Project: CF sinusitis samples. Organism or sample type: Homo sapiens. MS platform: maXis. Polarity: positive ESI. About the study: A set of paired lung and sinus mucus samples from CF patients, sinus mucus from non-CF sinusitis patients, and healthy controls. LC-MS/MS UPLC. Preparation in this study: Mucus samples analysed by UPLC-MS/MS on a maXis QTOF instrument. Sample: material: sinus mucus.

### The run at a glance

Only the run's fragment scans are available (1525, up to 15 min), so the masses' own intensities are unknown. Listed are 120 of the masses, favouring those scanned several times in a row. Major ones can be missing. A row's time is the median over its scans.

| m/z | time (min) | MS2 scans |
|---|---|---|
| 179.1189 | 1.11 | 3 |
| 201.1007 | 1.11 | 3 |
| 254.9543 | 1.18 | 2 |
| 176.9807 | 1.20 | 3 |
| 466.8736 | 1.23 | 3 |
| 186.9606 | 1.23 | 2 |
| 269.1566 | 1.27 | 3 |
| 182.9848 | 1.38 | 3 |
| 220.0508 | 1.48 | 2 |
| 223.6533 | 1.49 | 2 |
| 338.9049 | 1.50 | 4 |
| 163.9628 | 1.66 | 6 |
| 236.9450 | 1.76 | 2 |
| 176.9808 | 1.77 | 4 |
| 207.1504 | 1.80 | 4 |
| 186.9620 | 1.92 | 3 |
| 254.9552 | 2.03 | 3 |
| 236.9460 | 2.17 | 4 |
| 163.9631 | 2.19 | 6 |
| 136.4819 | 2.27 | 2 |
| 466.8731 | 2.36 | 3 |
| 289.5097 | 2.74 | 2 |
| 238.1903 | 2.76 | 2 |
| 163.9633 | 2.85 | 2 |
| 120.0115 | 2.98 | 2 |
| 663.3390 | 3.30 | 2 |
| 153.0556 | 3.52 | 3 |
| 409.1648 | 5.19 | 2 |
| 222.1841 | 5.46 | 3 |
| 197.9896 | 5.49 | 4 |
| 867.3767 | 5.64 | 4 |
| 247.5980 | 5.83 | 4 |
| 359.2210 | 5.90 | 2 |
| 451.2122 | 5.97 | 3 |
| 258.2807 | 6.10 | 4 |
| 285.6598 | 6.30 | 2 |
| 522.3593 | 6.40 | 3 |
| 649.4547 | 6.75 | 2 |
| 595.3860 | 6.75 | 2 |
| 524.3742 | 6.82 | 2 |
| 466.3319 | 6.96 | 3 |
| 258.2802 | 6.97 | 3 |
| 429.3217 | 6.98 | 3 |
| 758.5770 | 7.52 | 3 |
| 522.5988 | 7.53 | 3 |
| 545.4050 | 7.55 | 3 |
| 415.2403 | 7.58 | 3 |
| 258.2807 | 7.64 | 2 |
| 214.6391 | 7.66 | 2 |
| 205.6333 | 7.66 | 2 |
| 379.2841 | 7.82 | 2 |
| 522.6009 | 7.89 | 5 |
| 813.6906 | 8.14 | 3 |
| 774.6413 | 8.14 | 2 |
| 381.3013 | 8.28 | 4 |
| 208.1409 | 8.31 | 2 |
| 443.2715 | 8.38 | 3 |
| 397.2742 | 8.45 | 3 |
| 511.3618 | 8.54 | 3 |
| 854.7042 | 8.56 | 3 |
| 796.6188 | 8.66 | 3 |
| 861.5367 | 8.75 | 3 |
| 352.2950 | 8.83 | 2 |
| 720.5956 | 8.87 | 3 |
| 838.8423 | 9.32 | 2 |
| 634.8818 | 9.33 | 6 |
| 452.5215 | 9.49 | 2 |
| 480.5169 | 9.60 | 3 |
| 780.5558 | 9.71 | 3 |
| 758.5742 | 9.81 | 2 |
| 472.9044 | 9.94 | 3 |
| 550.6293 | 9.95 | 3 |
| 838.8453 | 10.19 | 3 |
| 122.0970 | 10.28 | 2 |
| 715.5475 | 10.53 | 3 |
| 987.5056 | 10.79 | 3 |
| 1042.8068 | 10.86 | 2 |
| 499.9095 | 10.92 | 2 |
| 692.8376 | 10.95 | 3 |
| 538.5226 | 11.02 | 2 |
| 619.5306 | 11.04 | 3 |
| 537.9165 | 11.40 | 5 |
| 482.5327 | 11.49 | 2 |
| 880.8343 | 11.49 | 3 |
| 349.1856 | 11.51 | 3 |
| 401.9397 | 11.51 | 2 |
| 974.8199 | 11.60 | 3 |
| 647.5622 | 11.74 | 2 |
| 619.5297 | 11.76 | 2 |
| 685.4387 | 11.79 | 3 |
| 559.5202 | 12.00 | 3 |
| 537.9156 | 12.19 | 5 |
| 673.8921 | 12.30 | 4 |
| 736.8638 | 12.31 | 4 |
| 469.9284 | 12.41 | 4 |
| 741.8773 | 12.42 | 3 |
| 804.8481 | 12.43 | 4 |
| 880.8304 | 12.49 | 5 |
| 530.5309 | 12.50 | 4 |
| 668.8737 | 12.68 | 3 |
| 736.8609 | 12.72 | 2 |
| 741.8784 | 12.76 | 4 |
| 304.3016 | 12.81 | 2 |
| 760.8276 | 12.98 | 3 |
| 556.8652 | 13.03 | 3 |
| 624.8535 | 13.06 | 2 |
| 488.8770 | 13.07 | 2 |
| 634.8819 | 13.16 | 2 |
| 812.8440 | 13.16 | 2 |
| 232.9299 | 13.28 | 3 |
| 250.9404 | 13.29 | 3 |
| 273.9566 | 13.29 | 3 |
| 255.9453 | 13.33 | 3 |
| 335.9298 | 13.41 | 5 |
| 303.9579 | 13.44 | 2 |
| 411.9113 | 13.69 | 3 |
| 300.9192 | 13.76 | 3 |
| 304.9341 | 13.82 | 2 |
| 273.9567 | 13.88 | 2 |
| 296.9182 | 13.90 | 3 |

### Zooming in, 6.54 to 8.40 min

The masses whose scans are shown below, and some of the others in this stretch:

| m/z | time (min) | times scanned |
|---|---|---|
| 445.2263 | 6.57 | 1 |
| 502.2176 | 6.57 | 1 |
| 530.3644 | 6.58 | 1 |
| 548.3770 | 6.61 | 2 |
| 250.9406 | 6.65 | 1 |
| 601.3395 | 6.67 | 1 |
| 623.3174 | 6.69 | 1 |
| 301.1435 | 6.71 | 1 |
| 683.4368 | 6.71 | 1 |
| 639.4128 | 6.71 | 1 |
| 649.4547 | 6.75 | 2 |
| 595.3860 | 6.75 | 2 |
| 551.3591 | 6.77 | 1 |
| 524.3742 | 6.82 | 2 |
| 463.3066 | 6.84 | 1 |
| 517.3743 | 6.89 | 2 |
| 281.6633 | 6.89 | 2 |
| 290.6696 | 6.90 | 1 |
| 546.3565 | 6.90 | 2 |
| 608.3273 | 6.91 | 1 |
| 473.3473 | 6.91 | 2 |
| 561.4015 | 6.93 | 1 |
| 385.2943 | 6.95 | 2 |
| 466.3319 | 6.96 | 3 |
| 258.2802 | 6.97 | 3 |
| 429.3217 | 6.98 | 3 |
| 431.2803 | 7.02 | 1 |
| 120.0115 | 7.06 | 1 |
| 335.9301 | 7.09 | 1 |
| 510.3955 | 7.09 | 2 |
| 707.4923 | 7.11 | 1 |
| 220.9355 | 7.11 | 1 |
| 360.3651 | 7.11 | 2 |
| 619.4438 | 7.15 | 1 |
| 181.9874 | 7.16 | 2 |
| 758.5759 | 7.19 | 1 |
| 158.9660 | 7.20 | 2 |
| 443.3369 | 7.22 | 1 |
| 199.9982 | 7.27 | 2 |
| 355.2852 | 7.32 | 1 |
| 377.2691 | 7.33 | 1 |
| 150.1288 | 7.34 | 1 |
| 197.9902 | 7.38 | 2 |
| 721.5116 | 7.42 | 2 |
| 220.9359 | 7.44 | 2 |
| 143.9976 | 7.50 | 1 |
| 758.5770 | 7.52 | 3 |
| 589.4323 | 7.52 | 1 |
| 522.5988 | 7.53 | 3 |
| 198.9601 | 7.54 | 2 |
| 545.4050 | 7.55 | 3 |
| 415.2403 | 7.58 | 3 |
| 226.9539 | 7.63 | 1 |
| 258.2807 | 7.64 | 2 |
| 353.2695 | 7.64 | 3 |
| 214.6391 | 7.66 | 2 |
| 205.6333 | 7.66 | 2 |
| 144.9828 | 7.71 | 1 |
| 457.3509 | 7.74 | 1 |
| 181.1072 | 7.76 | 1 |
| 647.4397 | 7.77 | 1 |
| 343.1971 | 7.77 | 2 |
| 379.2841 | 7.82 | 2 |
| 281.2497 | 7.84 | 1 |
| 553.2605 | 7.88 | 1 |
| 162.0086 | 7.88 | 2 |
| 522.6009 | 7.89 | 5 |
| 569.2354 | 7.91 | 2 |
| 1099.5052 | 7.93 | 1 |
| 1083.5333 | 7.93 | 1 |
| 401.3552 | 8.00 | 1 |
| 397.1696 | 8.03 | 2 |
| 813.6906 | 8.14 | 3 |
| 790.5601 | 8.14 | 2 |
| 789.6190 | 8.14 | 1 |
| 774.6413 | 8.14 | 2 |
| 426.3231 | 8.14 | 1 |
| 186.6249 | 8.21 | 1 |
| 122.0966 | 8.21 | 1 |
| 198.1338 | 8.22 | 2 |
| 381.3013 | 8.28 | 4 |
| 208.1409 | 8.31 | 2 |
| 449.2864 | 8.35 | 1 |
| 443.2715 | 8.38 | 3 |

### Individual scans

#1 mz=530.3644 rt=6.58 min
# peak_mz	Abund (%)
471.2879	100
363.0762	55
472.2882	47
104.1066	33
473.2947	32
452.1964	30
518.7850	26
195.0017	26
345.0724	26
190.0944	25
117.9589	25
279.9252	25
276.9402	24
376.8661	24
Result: Tentative composition C28H53NO6P+. Some main peaks are unassigned, so the spectrum may be mixed.

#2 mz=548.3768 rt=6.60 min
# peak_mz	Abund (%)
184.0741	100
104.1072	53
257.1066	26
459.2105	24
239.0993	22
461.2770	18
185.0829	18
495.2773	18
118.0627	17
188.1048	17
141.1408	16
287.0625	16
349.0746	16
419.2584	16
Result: LPC 20:2, C28H54NO7P, [M+H]+; lysophosphatidylcholine by its class-specific fragments.
Annotated peaks: 104.1072 C5H14NO+; 184.0741 C5H15NO4P+; 419.2584 C21H40O6P+

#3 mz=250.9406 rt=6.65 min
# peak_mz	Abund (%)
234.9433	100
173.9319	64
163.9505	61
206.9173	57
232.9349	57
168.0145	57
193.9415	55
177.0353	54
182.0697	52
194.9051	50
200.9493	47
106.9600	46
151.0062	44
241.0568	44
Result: Reads as inorganic or metal-containing ion.

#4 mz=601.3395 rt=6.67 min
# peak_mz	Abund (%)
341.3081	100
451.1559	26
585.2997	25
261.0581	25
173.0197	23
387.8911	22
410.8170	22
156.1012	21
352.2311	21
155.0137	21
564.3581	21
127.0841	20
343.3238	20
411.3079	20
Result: Tentative composition C27H54O12P+. A better scan would help confirm this.

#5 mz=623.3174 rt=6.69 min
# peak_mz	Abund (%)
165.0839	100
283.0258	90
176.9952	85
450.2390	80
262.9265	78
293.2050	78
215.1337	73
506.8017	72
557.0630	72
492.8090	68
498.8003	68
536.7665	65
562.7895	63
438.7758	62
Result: Tentative composition C27H53NaO12P+. This ion alone may not settle the call.

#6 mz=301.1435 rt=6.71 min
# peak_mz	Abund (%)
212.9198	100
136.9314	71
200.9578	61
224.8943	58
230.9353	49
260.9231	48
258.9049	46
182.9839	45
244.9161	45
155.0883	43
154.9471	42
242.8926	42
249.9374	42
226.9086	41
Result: Not annotated.

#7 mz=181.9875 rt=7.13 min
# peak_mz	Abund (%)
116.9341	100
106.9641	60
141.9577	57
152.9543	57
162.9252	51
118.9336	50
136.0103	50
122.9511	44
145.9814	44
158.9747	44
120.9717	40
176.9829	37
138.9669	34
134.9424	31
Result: Reads as inorganic or metal-containing ion.

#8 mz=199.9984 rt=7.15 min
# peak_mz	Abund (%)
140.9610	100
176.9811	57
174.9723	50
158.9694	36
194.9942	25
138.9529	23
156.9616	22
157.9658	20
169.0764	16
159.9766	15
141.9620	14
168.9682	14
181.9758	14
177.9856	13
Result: Reads as inorganic or metal-containing ion.

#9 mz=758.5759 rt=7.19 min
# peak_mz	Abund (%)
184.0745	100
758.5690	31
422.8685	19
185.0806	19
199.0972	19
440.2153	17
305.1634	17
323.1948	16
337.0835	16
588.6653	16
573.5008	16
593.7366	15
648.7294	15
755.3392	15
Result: Fragments are those of a phosphatidylcholine. Mass fits PC 34:2, C42H80NO8P, as [M+H]+.
Annotated peaks: 184.0745 C5H15NO4P+; 199.0972 C10H15O4+; 305.1634 C17H23NO4+•; 573.5008 C34H70O4P+; 758.5690 C42H81NO8P+ (precursor)

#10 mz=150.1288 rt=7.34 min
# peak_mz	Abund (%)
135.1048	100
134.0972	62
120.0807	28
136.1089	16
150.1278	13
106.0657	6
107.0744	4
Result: Composition C10H16N+; not identified further. Likely class: Pyridines and derivatives.
Annotated peaks: 106.0657 C7H8N+; 120.0807 C8H10N+; 134.0972 C9H12N+; 135.1048 C9H13N+•; 150.1278 C10H16N+ (precursor)

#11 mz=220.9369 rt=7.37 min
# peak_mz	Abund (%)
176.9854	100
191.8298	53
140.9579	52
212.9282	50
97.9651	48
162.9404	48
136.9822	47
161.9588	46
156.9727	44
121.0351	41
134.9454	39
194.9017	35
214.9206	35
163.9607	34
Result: Reads as inorganic or metal-containing ion.

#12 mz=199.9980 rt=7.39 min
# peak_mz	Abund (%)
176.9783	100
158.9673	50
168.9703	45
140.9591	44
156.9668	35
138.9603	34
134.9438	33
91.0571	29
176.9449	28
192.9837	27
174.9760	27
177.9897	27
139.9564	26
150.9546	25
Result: Reads as inorganic or metal-containing ion.

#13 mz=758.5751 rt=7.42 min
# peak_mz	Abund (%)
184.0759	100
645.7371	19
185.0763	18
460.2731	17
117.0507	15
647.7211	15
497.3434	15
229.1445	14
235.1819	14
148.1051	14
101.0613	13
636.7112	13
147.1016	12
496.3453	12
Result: Likely formula C42H80NO8P ([M+H]+, ion C42H81NO8P+).

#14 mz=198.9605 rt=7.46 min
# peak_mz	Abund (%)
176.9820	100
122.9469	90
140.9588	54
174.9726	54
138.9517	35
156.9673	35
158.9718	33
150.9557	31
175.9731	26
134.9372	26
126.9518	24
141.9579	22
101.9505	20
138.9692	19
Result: Reads as inorganic or metal-containing ion.

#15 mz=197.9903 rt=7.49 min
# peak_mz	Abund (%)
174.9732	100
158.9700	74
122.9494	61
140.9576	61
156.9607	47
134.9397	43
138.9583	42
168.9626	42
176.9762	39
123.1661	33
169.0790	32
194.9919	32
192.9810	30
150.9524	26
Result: Reads as inorganic or metal-containing ion.

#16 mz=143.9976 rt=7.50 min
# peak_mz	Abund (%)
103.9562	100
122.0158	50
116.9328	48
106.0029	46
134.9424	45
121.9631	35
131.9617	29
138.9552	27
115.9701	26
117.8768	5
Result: Reads as inorganic or metal-containing ion.

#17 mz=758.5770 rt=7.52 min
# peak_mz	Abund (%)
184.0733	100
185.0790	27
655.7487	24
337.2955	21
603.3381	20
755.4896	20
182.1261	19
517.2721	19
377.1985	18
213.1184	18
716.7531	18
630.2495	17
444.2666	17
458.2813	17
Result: Lipid: PC 34:2 (C42H80NO8P, [M+H]+). Only the total of carbons and double bonds is known.
Annotated peaks: 184.0733 C5H15NO4P+; 444.2666 C23H41O6P+•; 458.2813 C24H43O6P+•

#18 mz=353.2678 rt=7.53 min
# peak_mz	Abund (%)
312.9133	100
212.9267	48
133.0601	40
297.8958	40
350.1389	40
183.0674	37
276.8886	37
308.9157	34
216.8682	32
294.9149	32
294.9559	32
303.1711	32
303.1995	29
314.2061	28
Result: Tentative composition C19H38NaO4+. This ion alone may not settle the call. Some main peaks are unassigned, so the spectrum may be mixed.

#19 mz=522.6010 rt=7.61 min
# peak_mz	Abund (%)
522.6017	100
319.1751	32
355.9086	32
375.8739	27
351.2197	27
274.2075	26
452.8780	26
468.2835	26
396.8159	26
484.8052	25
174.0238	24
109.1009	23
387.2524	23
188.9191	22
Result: Tentative composition C36H76N+. Some main peaks are unassigned, so the spectrum may be mixed.

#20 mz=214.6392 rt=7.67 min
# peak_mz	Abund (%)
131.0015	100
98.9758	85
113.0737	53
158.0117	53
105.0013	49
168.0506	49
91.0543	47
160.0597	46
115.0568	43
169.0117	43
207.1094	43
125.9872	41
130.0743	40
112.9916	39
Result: No confident match or formula.

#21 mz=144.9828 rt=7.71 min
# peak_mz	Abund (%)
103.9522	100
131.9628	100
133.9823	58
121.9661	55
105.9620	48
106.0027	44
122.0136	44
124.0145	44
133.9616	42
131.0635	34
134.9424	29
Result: Tentative composition C2H7ClO3P+. Some main peaks are unassigned, so the spectrum may be mixed.

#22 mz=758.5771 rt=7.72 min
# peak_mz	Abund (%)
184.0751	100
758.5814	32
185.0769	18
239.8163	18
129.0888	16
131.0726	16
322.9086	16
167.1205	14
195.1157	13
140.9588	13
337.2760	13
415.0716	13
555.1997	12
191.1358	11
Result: Lipid: PC 34:2 (C42H80NO8P, [M+H]+).
Annotated peaks: 131.0726 C9H9N+•; 140.9588 CH2O6P+; 184.0751 C5H15NO4P+; 195.1157 C8H20O3P+; 337.2760 C21H37O3+; 758.5814 C42H81NO8P+ (precursor)

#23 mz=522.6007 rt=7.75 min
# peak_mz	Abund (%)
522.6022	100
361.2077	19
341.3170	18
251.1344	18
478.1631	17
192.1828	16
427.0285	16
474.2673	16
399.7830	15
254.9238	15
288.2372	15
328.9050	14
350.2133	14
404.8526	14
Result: Tentative composition C36H76N+. A better scan would help confirm this. Some main peaks are unassigned, so the spectrum may be mixed.

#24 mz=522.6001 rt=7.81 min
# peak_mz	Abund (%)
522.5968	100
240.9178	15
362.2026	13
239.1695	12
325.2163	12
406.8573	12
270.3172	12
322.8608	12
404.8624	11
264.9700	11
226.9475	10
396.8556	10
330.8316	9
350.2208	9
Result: Tentative composition C36H76N+. A better scan would help confirm this.

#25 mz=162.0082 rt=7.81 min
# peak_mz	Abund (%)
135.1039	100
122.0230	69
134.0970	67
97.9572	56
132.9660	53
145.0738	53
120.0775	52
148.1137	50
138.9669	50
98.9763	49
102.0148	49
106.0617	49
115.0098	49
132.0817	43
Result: Not annotated.

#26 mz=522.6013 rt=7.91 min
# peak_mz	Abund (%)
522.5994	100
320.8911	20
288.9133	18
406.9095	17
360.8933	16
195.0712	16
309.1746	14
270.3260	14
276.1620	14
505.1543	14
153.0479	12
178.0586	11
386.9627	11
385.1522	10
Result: Tentative composition C36H76N+. Some main peaks are unassigned, so the spectrum may be mixed.

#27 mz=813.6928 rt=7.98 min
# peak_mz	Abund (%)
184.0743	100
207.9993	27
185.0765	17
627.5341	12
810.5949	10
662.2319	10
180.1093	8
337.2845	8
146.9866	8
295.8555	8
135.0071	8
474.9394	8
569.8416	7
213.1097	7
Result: Probably SM 42:2;O2, C47H93N2O6P, as [M+H]+.
Annotated peaks: 184.0743 C5H15NO4P+

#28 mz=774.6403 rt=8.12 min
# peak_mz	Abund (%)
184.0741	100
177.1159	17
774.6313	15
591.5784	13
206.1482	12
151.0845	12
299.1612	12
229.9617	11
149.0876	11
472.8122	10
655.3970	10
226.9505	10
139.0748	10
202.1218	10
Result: Lipid: PC O-36:1 (C44H88NO7P, [M+H]+).
Annotated peaks: 177.1159 C11H15NO+•; 184.0741 C5H15NO4P+; 591.5784 C42H73N+•

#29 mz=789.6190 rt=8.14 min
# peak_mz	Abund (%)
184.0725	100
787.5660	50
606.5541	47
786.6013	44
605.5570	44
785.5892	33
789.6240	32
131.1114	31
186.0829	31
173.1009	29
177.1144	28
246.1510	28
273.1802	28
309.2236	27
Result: Tentative composition C43H86N2O8P+.

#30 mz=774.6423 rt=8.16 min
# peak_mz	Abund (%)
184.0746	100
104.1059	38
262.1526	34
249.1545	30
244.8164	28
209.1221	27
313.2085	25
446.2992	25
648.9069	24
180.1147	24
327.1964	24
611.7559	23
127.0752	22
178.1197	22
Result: Lipid: PC O-36:1 (C44H88NO7P, [M+H]+).
Annotated peaks: 127.0752 C7H11O2+; 180.1147 C11H16O2+•; 184.0746 C5H15NO4P+; 209.1221 C15H15N+•

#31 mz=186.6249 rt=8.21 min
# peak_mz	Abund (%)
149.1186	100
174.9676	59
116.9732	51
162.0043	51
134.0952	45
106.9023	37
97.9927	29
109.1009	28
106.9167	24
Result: Unassigned.

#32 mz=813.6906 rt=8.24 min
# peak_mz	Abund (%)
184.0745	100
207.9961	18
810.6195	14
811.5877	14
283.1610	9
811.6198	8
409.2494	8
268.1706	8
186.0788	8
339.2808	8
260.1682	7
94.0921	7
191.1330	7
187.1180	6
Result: SM 42:2;O2, C47H93N2O6P, [M+H]+; sphingomyelin by its class-specific fragments.
Annotated peaks: 184.0745 C5H15NO4P+; 268.1706 C18H22NO+; 339.2808 C23H35N2+

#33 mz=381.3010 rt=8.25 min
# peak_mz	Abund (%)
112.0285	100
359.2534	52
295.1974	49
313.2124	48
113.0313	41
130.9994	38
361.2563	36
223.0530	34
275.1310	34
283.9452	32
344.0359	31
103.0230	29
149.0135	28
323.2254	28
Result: Composition C21H42NaO4+; not identified further. This ion alone may not settle the call. Some main peaks are unassigned, so the spectrum may be mixed.

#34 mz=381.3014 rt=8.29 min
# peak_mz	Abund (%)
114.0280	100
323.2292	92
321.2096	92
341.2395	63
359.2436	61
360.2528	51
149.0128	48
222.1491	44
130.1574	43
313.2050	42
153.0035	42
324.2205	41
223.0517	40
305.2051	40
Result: Tentative composition C21H42NaO4+. This ion alone may not settle the call. Some main peaks are unassigned, so the spectrum may be mixed.

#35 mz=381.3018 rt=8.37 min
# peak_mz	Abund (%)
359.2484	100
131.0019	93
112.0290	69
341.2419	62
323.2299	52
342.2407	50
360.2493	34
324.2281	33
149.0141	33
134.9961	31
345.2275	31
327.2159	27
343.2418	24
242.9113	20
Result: Composition C21H42NaO4+; not identified further. This ion alone may not settle the call. Some main peaks are unassigned, so the spectrum may be mixed.

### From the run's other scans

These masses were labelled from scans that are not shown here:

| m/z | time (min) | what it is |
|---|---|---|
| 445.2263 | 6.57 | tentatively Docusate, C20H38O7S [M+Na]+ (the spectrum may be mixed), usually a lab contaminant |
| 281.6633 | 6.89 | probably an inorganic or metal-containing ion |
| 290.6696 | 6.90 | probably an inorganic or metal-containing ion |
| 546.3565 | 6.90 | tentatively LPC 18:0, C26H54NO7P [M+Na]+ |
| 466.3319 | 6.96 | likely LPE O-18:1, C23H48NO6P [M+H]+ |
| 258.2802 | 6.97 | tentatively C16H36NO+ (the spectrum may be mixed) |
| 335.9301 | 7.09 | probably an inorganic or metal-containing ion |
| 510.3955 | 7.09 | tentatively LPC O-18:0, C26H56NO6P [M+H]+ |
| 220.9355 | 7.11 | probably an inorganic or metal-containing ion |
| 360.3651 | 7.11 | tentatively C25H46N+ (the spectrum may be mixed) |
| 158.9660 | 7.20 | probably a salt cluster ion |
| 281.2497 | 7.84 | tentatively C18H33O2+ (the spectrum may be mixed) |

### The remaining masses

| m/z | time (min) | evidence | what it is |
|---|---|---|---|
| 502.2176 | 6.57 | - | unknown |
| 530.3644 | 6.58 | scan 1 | tentatively C28H53NO6P+ (the spectrum may be mixed) |
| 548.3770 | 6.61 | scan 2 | LPC 20:2, C28H54NO7P [M+H]+ |
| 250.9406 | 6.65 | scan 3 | probably an inorganic or metal-containing ion |
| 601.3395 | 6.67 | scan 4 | tentatively C27H54O12P+ |
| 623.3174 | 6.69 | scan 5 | tentatively C27H53NaO12P+ |
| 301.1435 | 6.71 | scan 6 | unknown |
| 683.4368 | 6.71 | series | probably a PEG-type polymer or detergent, in a series 44.026 Da apart in neutral mass |
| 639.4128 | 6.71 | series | probably a PEG-type polymer or detergent, in a series 44.026 Da apart in neutral mass |
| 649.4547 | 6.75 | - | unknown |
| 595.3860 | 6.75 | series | probably a PEG-type polymer or detergent, in a series 44.026 Da apart in neutral mass |
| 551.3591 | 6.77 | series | probably a PEG-type polymer or detergent, in a series 44.026 Da apart in neutral mass |
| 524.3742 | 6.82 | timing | probably [M+H]+ of the molecule that gives 546.3565 (tentatively LPC 18:0) |
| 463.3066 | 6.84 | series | probably a PEG-type polymer or detergent, in a series 44.026 Da apart in neutral mass |
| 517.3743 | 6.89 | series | probably a PEG-type polymer or detergent, in a series 44.026 Da apart in neutral mass |
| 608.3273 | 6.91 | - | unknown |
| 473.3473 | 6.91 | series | probably a PEG-type polymer or detergent, in a series 44.026 Da apart in neutral mass |
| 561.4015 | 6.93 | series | probably a PEG-type polymer or detergent, in a series 44.026 Da apart in neutral mass |
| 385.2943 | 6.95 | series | probably a PEG-type polymer or detergent, in a series 44.026 Da apart in neutral mass |
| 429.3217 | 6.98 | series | probably a PEG-type polymer or detergent, in a series 44.026 Da apart in neutral mass |
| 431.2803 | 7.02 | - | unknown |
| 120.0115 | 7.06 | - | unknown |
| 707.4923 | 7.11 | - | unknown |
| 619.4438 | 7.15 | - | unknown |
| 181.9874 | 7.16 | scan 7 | probably an inorganic or metal-containing ion |
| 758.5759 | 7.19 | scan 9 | PC 34:2, C42H80NO8P [M+H]+ |
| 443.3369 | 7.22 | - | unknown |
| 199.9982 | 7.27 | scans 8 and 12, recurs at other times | probably an inorganic or metal-containing ion (perhaps background, or a peak's tail) |
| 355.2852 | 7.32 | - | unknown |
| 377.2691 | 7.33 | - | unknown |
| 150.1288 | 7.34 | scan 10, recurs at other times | C10H16N+ (perhaps background, or a peak's tail) |
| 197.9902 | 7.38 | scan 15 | probably an inorganic or metal-containing ion |
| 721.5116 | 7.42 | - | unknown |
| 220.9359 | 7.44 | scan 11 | probably an inorganic or metal-containing ion |
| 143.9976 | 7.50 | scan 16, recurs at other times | probably an inorganic or metal-containing ion (perhaps background, or a peak's tail) |
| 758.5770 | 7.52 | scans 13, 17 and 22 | PC 34:2, C42H80NO8P [M+H]+ |
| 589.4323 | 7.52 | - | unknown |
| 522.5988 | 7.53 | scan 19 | tentatively C36H76N+ (the spectrum may be mixed) |
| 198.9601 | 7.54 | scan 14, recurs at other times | probably an inorganic or metal-containing ion (perhaps background, or a peak's tail) |
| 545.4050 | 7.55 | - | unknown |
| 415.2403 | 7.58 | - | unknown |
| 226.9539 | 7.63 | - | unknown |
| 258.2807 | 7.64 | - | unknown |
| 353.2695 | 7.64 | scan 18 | tentatively C19H38NaO4+ (the spectrum may be mixed) |
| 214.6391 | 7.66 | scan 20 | unknown |
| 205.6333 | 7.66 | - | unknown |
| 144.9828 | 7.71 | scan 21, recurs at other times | tentatively C2H7ClO3P+ (the spectrum may be mixed) (perhaps background, or a peak's tail) |
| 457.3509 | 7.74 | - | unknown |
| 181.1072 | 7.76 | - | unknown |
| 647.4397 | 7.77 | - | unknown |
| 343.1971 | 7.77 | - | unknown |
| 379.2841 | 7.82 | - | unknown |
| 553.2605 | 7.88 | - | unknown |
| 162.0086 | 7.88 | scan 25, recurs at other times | unknown (perhaps background, or a peak's tail) |
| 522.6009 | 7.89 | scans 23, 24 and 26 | tentatively C36H76N+ (the spectrum may be mixed) |
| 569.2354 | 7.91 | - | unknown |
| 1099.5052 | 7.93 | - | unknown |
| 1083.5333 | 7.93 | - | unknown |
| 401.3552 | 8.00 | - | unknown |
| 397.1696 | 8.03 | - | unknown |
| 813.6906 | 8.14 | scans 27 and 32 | likely SM 42:2;O2, C47H93N2O6P [M+H]+ |
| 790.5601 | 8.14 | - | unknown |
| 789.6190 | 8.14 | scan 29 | tentatively C43H86N2O8P+ |
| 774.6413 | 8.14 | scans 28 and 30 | PC O-36:1, C44H88NO7P [M+H]+ |
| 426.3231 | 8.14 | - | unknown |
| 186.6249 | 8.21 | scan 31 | unknown |
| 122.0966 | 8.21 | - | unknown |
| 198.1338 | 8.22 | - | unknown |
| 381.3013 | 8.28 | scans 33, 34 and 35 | probably C21H42NaO4+ (the spectrum may be mixed) |
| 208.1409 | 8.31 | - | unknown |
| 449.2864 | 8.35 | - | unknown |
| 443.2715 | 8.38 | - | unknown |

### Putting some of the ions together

- At 6.90 min, 2 masses probably come from one molecule, tentatively LPC 18:0 (C26H54NO7P): 546.3565 [M+Na]+ and 524.3742 [M+H]+.